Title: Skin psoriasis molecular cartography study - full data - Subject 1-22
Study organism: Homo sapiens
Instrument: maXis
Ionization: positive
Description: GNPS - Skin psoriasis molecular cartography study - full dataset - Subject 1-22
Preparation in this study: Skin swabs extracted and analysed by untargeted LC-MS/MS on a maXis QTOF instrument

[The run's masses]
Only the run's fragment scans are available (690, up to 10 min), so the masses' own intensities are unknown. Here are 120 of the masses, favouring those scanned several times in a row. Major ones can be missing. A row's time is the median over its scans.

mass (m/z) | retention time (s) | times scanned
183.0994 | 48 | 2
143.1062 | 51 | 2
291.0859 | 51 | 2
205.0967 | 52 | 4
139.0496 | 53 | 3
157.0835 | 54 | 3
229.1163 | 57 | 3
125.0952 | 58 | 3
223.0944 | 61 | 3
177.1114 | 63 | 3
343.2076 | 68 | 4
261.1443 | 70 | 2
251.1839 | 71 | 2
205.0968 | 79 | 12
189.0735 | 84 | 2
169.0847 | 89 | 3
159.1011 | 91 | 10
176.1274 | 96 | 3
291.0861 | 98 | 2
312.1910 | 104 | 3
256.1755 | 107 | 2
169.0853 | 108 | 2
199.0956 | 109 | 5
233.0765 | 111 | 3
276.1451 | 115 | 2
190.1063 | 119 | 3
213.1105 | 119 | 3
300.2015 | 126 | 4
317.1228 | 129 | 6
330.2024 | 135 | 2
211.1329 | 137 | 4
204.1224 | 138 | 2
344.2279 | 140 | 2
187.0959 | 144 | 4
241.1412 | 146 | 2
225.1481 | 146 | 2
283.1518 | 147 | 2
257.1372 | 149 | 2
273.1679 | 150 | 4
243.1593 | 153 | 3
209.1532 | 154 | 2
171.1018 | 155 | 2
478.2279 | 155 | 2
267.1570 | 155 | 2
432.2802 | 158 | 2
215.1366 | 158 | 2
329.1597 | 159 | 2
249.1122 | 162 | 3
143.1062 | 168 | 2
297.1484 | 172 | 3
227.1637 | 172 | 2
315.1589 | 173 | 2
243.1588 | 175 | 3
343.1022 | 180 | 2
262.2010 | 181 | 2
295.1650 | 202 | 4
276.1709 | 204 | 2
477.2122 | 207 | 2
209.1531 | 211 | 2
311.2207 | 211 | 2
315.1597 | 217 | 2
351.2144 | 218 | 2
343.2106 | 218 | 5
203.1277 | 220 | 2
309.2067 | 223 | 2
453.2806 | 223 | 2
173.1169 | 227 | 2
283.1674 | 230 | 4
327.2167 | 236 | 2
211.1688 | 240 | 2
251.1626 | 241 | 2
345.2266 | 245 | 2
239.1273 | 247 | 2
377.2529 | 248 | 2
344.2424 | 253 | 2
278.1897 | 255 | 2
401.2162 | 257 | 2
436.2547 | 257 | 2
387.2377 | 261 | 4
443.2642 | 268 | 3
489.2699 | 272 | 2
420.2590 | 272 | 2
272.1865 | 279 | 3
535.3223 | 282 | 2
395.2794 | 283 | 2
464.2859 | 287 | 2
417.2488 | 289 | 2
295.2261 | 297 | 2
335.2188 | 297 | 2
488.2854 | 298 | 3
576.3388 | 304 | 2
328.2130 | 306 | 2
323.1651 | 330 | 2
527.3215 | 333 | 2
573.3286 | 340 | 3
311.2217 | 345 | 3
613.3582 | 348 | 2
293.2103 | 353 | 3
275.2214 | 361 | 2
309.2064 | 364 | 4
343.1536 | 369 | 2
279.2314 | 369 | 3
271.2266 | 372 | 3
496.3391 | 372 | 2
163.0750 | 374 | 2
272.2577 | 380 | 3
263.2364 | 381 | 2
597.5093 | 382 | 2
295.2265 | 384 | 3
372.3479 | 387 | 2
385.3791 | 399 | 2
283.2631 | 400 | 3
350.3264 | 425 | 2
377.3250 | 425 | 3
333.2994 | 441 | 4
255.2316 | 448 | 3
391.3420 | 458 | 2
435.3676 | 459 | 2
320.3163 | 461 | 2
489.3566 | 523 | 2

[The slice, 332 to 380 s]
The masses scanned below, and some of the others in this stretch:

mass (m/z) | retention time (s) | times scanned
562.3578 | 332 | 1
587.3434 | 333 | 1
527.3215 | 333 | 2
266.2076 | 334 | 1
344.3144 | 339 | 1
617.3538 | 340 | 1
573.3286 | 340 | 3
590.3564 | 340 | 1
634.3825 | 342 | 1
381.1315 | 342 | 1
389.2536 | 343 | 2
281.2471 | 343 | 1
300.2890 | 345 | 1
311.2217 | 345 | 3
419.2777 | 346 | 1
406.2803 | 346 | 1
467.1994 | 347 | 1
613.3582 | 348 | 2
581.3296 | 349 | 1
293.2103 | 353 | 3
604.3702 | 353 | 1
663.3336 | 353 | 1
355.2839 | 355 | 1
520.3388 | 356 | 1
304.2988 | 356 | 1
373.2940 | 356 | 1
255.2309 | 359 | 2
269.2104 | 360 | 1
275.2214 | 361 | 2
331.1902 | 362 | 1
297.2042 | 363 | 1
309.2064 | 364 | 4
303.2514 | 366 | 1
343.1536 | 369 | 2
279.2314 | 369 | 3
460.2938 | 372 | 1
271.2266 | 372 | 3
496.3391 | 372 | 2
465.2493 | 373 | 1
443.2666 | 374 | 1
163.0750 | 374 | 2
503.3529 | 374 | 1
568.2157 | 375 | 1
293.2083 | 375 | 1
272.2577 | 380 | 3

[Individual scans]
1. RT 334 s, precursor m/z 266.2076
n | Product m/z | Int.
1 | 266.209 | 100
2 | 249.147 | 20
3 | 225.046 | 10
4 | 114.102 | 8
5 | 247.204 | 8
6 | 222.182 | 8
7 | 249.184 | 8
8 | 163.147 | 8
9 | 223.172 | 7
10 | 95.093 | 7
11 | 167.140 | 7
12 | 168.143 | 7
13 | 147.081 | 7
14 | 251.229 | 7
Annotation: Ion formula probably C14H29NNaO2+. Another ion of the same compound would help confirm this.

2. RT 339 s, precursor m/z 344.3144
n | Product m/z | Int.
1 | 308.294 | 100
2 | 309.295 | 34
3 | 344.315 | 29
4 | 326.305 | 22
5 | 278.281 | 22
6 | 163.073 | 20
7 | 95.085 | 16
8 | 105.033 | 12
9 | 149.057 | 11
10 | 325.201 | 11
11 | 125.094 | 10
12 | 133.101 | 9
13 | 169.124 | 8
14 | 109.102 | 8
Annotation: Precursor loses H2O to 326.305, 2 H2O to 308.294. Ion C20H42NO3+, likely [M+H]+ of C20H41NO3; structure open.

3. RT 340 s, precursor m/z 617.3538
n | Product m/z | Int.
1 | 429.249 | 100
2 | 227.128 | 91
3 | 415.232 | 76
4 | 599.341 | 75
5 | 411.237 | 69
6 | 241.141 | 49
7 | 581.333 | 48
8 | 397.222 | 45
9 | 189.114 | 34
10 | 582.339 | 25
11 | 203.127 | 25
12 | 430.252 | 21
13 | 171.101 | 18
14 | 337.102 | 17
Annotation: Precursor loses H2O to 599.341, 2 H2O to 581.333. Ion formula probably C31H53O12+.

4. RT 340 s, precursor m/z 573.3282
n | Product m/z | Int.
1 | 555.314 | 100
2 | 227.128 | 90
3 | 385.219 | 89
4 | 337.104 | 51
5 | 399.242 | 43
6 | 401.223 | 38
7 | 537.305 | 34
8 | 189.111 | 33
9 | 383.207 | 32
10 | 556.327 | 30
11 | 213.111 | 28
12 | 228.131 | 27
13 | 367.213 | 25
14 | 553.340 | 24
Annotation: Precursor loses 2 H2O to 537.305.

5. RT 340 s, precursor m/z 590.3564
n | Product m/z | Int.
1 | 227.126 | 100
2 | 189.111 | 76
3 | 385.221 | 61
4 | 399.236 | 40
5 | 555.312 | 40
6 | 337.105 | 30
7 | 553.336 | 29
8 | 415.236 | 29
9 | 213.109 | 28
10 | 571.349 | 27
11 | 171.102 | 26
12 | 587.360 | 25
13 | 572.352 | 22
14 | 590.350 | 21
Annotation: Unassigned.

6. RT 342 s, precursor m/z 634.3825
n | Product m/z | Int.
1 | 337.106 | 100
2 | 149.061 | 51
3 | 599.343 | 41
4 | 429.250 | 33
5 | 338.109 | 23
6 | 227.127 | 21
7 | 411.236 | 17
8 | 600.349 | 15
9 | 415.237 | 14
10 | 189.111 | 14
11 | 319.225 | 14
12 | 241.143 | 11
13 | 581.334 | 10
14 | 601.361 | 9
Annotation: Precursor loses H2O + NH3 to 599.343. Ion formula probably C31H56NO12+.

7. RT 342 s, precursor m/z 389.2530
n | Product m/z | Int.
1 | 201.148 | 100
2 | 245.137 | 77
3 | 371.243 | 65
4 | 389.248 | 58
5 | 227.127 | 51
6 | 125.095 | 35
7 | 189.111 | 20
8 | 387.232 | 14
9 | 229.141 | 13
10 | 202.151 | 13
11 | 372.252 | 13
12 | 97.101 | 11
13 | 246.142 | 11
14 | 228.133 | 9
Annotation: Precursor loses H2O to 371.243. By mass alone: 97.101 C7H13+.

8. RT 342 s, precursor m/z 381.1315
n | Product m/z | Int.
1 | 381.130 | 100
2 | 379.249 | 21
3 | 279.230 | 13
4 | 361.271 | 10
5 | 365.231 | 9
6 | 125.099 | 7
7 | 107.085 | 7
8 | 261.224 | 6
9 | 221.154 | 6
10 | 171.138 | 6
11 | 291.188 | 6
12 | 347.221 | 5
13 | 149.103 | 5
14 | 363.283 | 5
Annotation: Ion formula probably C20H22NaO6+. A better scan would help confirm this.

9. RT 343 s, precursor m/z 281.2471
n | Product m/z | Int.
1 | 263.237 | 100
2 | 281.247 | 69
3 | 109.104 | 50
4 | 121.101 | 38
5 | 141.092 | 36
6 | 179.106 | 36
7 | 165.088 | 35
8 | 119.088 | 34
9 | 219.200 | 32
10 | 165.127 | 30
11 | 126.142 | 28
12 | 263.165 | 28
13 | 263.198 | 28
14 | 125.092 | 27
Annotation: Precursor loses H2O to 263.237. Ion formula C18H33O2+; adduct and structure open. Some main peaks are unassigned, so the spectrum may be mixed.

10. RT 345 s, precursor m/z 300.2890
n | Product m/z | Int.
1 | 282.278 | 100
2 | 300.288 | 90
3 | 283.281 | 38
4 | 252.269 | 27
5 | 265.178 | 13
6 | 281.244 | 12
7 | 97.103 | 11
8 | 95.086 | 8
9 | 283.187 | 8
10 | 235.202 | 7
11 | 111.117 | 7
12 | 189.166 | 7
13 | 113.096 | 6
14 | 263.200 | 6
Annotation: Ion formula C18H38NO2+; adduct and structure open.

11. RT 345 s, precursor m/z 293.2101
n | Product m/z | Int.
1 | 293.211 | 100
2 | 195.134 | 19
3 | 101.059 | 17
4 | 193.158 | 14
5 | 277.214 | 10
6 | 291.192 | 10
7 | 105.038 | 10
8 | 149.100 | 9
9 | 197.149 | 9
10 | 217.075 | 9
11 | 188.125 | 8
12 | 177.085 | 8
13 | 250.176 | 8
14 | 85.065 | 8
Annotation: Ion formula probably C18H29O3+. A better scan would help confirm this.

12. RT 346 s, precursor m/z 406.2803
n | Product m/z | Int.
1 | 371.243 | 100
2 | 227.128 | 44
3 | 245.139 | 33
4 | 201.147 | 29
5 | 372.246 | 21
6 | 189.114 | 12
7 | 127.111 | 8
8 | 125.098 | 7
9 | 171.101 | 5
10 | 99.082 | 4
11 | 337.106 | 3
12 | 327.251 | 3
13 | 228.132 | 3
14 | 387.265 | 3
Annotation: Precursor loses H2O + NH3 to 371.243. Ion formula probably C20H40NO7+.

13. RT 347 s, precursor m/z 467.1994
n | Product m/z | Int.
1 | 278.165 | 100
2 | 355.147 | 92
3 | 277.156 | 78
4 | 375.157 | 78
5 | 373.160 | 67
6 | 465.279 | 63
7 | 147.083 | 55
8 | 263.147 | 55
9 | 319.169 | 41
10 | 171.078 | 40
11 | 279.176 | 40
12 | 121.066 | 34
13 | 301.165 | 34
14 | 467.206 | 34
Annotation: [M+H]+ of C25H32ClFO5; best candidate, uncertain: Clobetasol propionate, CCC(=O)OC1(C(=O)CCl)C(C)CC2C3CCC4=CC(=O)C=CC4(C)C3(F)C(O)CC21C. Likely class: Steroids and steroid derivatives.
Structure candidates for C25H32ClFO5 [M+H]+, most likely first:
Clobetasol propionate, CCC(=O)OC1(C(=O)CCl)C(C)CC2C3CCC4=CC(=O)C=CC4(C)C3(F)C(O)CC21C, p=0.57
CCC(=O)OC1(C(=O)CCl)C(C)CC2C3CC(F)C4=CC(=O)C=CC4(C)C3C(O)CC21C, p=0.08
CCC(=O)OC1(C(=O)CCl)C(C)CC2C3C(F)CC4=CC(=O)C=CC4(C)C3C(O)CC21C, p=0.06
CC(C)C(=O)OC1(C(=O)CCl)CCC2C3CCC4=CC(=O)C=CC4(C)C3(F)C(O)CC21C, p=0.04
CC1CC2C3CCC4=CC(=O)C=CC4(C)C3(F)C(O)CC2(C)C1(C(=O)CCl)C(C)C(=O)O, p=0.04
other, p=0.21

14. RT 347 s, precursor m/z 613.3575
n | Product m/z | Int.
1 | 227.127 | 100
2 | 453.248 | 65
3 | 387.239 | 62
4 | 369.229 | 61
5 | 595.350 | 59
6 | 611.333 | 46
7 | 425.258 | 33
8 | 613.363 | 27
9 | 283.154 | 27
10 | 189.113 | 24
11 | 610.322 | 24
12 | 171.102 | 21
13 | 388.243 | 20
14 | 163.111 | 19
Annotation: Precursor loses H2O to 595.350. Ranked ion formulas (unconfirmed): C31H50N4NaO7+ 0.11; C33H49N4O7+ 0.08.

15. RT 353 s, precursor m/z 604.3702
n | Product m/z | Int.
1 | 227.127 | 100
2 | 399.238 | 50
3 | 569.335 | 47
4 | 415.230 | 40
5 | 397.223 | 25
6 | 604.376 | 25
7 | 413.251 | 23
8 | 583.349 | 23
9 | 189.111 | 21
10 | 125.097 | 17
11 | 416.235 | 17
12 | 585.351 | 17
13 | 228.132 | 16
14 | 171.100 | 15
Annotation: Precursor loses H2O + NH3 to 569.335. Ion formula probably C30H54NO11+.

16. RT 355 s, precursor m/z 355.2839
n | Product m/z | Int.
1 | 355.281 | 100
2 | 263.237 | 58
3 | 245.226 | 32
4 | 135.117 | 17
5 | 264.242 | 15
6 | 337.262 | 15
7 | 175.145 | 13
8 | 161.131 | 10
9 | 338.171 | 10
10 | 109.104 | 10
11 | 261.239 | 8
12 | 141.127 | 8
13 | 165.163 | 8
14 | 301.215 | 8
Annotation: By mass alone: 135.117 C10H15+. Ranked ion formulas (unconfirmed): C21H39O4+ 0.47.

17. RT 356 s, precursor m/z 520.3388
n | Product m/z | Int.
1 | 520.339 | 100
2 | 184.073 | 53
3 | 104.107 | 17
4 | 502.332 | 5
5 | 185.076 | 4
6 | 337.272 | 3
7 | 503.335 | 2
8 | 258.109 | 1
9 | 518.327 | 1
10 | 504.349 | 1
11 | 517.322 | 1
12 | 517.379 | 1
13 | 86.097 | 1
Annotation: lysophosphatidylcholine; LPC 18:2; C26H50NO7P; [M+H]+.

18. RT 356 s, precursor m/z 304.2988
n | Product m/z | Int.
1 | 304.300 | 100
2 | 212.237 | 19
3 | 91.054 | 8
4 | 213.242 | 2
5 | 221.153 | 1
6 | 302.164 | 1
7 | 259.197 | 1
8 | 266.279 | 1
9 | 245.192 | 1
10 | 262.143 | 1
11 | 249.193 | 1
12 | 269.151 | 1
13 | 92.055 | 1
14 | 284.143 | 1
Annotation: Likely Benzododecinium, CCCCCCCCCCCC[N+](C)(C)Cc1ccccc1 or a close isomer (C21H38N, [M]+). Likely class: Benzene and substituted derivatives. A better scan would help confirm this.

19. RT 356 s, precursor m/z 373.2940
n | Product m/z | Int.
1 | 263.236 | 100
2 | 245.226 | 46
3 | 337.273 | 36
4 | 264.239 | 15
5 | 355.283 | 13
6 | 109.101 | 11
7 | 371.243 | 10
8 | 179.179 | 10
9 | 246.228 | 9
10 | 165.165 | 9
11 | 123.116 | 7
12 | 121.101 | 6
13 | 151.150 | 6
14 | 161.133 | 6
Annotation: Precursor loses H2O to 355.283, 2 H2O to 337.273. Ion C21H41O5+, likely [M+H]+ of C21H40O5; structure open.

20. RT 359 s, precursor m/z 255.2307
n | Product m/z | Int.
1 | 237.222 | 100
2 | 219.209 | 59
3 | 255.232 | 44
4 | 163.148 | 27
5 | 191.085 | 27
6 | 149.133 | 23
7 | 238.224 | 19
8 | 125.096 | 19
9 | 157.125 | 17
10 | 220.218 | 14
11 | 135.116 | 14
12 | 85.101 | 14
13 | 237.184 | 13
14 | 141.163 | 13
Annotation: Precursor loses 2 H2O to 219.209. Ion formula C16H31O2+; adduct and structure open.

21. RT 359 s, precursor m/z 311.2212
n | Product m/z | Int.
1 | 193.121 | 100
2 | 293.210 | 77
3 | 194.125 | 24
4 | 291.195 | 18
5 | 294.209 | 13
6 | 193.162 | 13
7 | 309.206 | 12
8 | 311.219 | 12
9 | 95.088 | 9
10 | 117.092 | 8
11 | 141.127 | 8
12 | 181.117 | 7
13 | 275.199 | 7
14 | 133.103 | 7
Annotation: Precursor loses H2O to 293.210. Ion C18H31O4+, likely [M+H]+ of C18H30O4; structure open.

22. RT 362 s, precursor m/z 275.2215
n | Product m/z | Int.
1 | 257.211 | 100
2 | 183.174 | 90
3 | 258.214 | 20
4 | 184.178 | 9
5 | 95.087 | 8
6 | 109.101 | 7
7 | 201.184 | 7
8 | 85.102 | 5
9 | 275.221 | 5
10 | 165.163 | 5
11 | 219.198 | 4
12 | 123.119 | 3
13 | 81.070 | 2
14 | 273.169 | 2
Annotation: [M+H]+ of MG 12:0, C15H30O4.

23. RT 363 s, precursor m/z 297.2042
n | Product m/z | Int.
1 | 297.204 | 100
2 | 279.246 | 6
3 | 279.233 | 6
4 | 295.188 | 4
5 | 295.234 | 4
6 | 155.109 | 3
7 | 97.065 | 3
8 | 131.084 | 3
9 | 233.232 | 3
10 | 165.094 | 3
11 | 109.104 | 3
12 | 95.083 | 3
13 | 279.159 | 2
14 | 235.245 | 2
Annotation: Comes out with scan 22, and the two masses fit one molecule, C15H30O4, as [M+H]+ there and [M+Na]+ here. So this ion is probably C15H30NaO4+.

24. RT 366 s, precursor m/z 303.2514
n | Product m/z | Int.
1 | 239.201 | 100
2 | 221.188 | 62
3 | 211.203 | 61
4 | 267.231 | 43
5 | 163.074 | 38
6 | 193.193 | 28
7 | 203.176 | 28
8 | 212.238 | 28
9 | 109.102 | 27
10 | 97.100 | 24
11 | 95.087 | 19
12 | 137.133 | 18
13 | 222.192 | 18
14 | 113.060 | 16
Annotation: Precursor loses 2 H2O to 267.231. Ion formula probably C17H35O4+.

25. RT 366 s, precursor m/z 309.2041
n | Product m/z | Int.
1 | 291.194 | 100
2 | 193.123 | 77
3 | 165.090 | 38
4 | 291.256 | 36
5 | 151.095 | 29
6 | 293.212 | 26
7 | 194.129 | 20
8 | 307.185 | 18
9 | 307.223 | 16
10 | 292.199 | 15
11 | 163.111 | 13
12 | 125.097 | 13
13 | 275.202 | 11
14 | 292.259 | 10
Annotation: Precursor loses H2O to 291.194. Ion formula probably C18H29O4+. A better scan would help confirm this.

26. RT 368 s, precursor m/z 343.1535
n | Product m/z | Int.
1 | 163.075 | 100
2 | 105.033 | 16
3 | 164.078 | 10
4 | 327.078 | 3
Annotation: [M+H]+ of C20H22O5; best candidate, uncertain: Di(propylene glycol) dibenzoate, CC(COCC(C)OC(=O)c1ccccc1)OC(=O)c1ccccc1. Likely class: Benzene and substituted derivatives.
Structure candidates for C20H22O5 [M+H]+, most likely first:
Di(propylene glycol) dibenzoate, CC(COCC(C)OC(=O)c1ccccc1)OC(=O)c1ccccc1, p=0.61
2-(2-benzoyloxypropoxy)propyl benzoate, CC(COC(=O)c1ccccc1)OCC(C)OC(=O)c1ccccc1, p=0.11
3-(3-benzoyloxypropoxy)propyl benzoate, O=C(OCCCOCCCOC(=O)c1ccccc1)c1ccccc1, p=0.10
2-(1-benzoyloxypropan-2-yloxy)propyl benzoate, CC(COC(=O)c1ccccc1)OC(C)COC(=O)c1ccccc1, p=0.09
other, p=0.09

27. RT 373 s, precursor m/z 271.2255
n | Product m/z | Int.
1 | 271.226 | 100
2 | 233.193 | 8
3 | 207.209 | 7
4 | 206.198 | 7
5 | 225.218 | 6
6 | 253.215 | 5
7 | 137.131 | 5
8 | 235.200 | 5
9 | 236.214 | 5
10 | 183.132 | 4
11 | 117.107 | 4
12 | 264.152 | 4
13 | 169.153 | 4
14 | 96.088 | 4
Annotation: Precursor loses H2O to 253.215, CH2O2 + H2O to 207.209. Ion formula probably C16H31O3+.

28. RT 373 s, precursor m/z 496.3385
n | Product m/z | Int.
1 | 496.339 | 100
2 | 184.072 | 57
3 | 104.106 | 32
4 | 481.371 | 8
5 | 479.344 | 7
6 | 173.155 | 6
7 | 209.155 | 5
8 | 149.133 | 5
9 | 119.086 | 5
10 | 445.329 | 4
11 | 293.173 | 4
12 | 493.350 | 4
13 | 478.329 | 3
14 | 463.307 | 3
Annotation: LPC 16:0, C24H50NO7P, [M+H]+; lysophosphatidylcholine by its class-specific fragments. The spectrum gives chain length, not branching or attachment site.

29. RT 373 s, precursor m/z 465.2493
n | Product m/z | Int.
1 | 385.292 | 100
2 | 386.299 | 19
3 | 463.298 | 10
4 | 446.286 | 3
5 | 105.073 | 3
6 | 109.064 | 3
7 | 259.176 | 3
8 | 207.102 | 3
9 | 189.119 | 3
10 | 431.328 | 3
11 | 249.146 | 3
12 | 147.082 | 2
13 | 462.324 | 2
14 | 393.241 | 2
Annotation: Precursor loses SO3 to 385.292. [M+Na]+ of C20H42O8S; a weak lead is CCCCCCCCCCCCOCCOCCOCCOCCOS(=O)(=O)O or something close to it. Likely class: Organic sulfuric acids and derivatives. Another ion of the same compound would help confirm this.

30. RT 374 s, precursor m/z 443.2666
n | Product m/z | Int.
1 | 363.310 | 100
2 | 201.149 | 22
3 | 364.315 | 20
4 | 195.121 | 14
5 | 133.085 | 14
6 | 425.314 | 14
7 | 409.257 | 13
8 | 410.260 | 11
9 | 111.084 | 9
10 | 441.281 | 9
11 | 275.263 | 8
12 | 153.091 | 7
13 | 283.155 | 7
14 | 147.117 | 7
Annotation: Appears at about the same time as scan 29, and the two masses fit one molecule, C20H42O8S, as [M+Na]+ there and [M+H]+ here. So this ion is probably C20H43O8S+.
Structure candidates for C20H42O8S [M+H]+, most likely first:
CCCCCCCCCCCCOCCOCCOCCOCCOS(=O)(=O)O, p=0.48
other, p=0.52

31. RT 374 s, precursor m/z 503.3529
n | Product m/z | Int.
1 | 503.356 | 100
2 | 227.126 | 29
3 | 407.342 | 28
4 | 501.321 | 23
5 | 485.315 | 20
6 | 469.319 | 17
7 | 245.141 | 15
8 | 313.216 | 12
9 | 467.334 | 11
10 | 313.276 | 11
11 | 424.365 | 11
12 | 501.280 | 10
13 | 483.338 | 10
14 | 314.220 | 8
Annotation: Precursor loses 2 H2O to 467.334.

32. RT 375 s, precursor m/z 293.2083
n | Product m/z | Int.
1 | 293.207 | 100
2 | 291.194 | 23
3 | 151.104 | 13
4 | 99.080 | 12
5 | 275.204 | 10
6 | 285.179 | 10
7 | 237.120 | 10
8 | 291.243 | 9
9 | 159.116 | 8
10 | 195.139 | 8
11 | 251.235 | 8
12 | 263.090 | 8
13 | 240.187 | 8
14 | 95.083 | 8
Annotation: Ion formula probably C16H30NaO3+. Another ion of the same compound would help confirm this.

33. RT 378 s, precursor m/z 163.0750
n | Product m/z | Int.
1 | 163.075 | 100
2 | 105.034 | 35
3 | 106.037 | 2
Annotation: Ion formula C10H11O2+; adduct and structure open.
Structure candidates for C10H10O2 [M+H]+, most likely first:
Benzoylacetone, CC(=O)CC(=O)c1ccccc1, p=0.29
Allyl benzoate, C=CCOC(=O)c1ccccc1, p=0.20
other, p=0.51

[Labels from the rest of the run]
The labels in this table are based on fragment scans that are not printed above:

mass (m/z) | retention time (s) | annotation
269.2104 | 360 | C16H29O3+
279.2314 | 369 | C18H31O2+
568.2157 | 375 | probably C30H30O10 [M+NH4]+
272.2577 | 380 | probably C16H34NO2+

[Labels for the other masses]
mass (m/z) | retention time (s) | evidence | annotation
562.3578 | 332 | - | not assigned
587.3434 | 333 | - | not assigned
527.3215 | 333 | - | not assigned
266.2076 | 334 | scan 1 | tentatively C14H29NNaO2+
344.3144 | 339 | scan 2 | probably C20H41NO3 [M+H]+
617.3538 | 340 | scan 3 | tentatively C31H53O12+
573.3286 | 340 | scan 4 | not assigned
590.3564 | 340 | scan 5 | not assigned
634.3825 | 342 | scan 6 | tentatively C31H56NO12+
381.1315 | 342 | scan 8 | tentatively C20H22NaO6+
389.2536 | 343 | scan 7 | not assigned
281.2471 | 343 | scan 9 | probably C18H33O2+ (the spectrum may be mixed)
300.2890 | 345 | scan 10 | C18H38NO2+
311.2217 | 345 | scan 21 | probably C18H30O4 [M+H]+
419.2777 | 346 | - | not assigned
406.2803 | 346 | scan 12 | tentatively C20H40NO7+
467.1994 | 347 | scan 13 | tentatively Clobetasol propionate, C25H32ClFO5 [M+H]+
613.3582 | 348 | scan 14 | not assigned
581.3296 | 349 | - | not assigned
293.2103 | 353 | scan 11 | tentatively C18H29O3+
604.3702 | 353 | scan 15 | tentatively C30H54NO11+
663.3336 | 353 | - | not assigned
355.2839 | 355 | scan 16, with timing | probably [M+H-H2O]+ of the molecule that gives 373.2940 (C21H40O5)
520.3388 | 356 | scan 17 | LPC 18:2, C26H50NO7P [M+H]+
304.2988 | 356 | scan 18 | likely Benzododecinium or an isomer, C21H38N [M]+, usually a lab contaminant
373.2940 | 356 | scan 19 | probably C21H40O5 [M+H]+
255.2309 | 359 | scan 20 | probably C16H31O2+
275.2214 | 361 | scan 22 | MG 12:0, C15H30O4 [M+H]+
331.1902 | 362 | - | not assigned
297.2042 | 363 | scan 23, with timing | probably [M+Na]+ of the molecule that gives 275.2214 (MG 12:0)
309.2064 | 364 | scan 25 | tentatively C18H29O4+
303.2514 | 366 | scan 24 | tentatively C17H35O4+
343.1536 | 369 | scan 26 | tentatively Di(propylene glycol) dibenzoate, C20H22O5 [M+H]+, usually a lab contaminant
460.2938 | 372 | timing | probably [M+NH4]+ of the molecule that gives 465.2493 (tentatively CCCCCCCCCCCCOCCOCCOCCOCCOS(=O)(=O)O or an isomer), usually a lab contaminant
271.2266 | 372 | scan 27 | tentatively C16H31O3+
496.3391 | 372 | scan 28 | LPC 16:0, C24H50NO7P [M+H]+
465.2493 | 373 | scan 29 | tentatively CCCCCCCCCCCCOCCOCCOCCOCCOS(=O)(=O)O or an isomer, C20H42O8S [M+Na]+, usually a lab contaminant
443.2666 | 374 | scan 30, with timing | probably [M+H]+ of the molecule that gives 465.2493 (tentatively CCCCCCCCCCCCOCCOCCOCCOCCOS(=O)(=O)O or an isomer), usually a lab contaminant
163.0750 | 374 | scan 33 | C10H11O2+
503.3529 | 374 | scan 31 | not assigned
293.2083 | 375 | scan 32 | tentatively C16H30NaO3+

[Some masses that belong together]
- At 356 s, 2 masses probably come from one molecule, C21H40O5: 373.2940 [M+H]+ and 355.2839 [M+H-H2O]+.
- At 361 s, 2 masses probably come from one molecule, MG 12:0 (C15H30O4): 275.2214 [M+H]+ and 297.2042 [M+Na]+.
- At 373 s, 3 masses probably come from one molecule, tentatively CCCCCCCCCCCCOCCOCCOCCOCCOS(=O)(=O)O or an isomer (C20H42O8S), usually a lab contaminant: 465.2493 [M+Na]+, 443.2666 [M+H]+ and 460.2938 [M+NH4]+.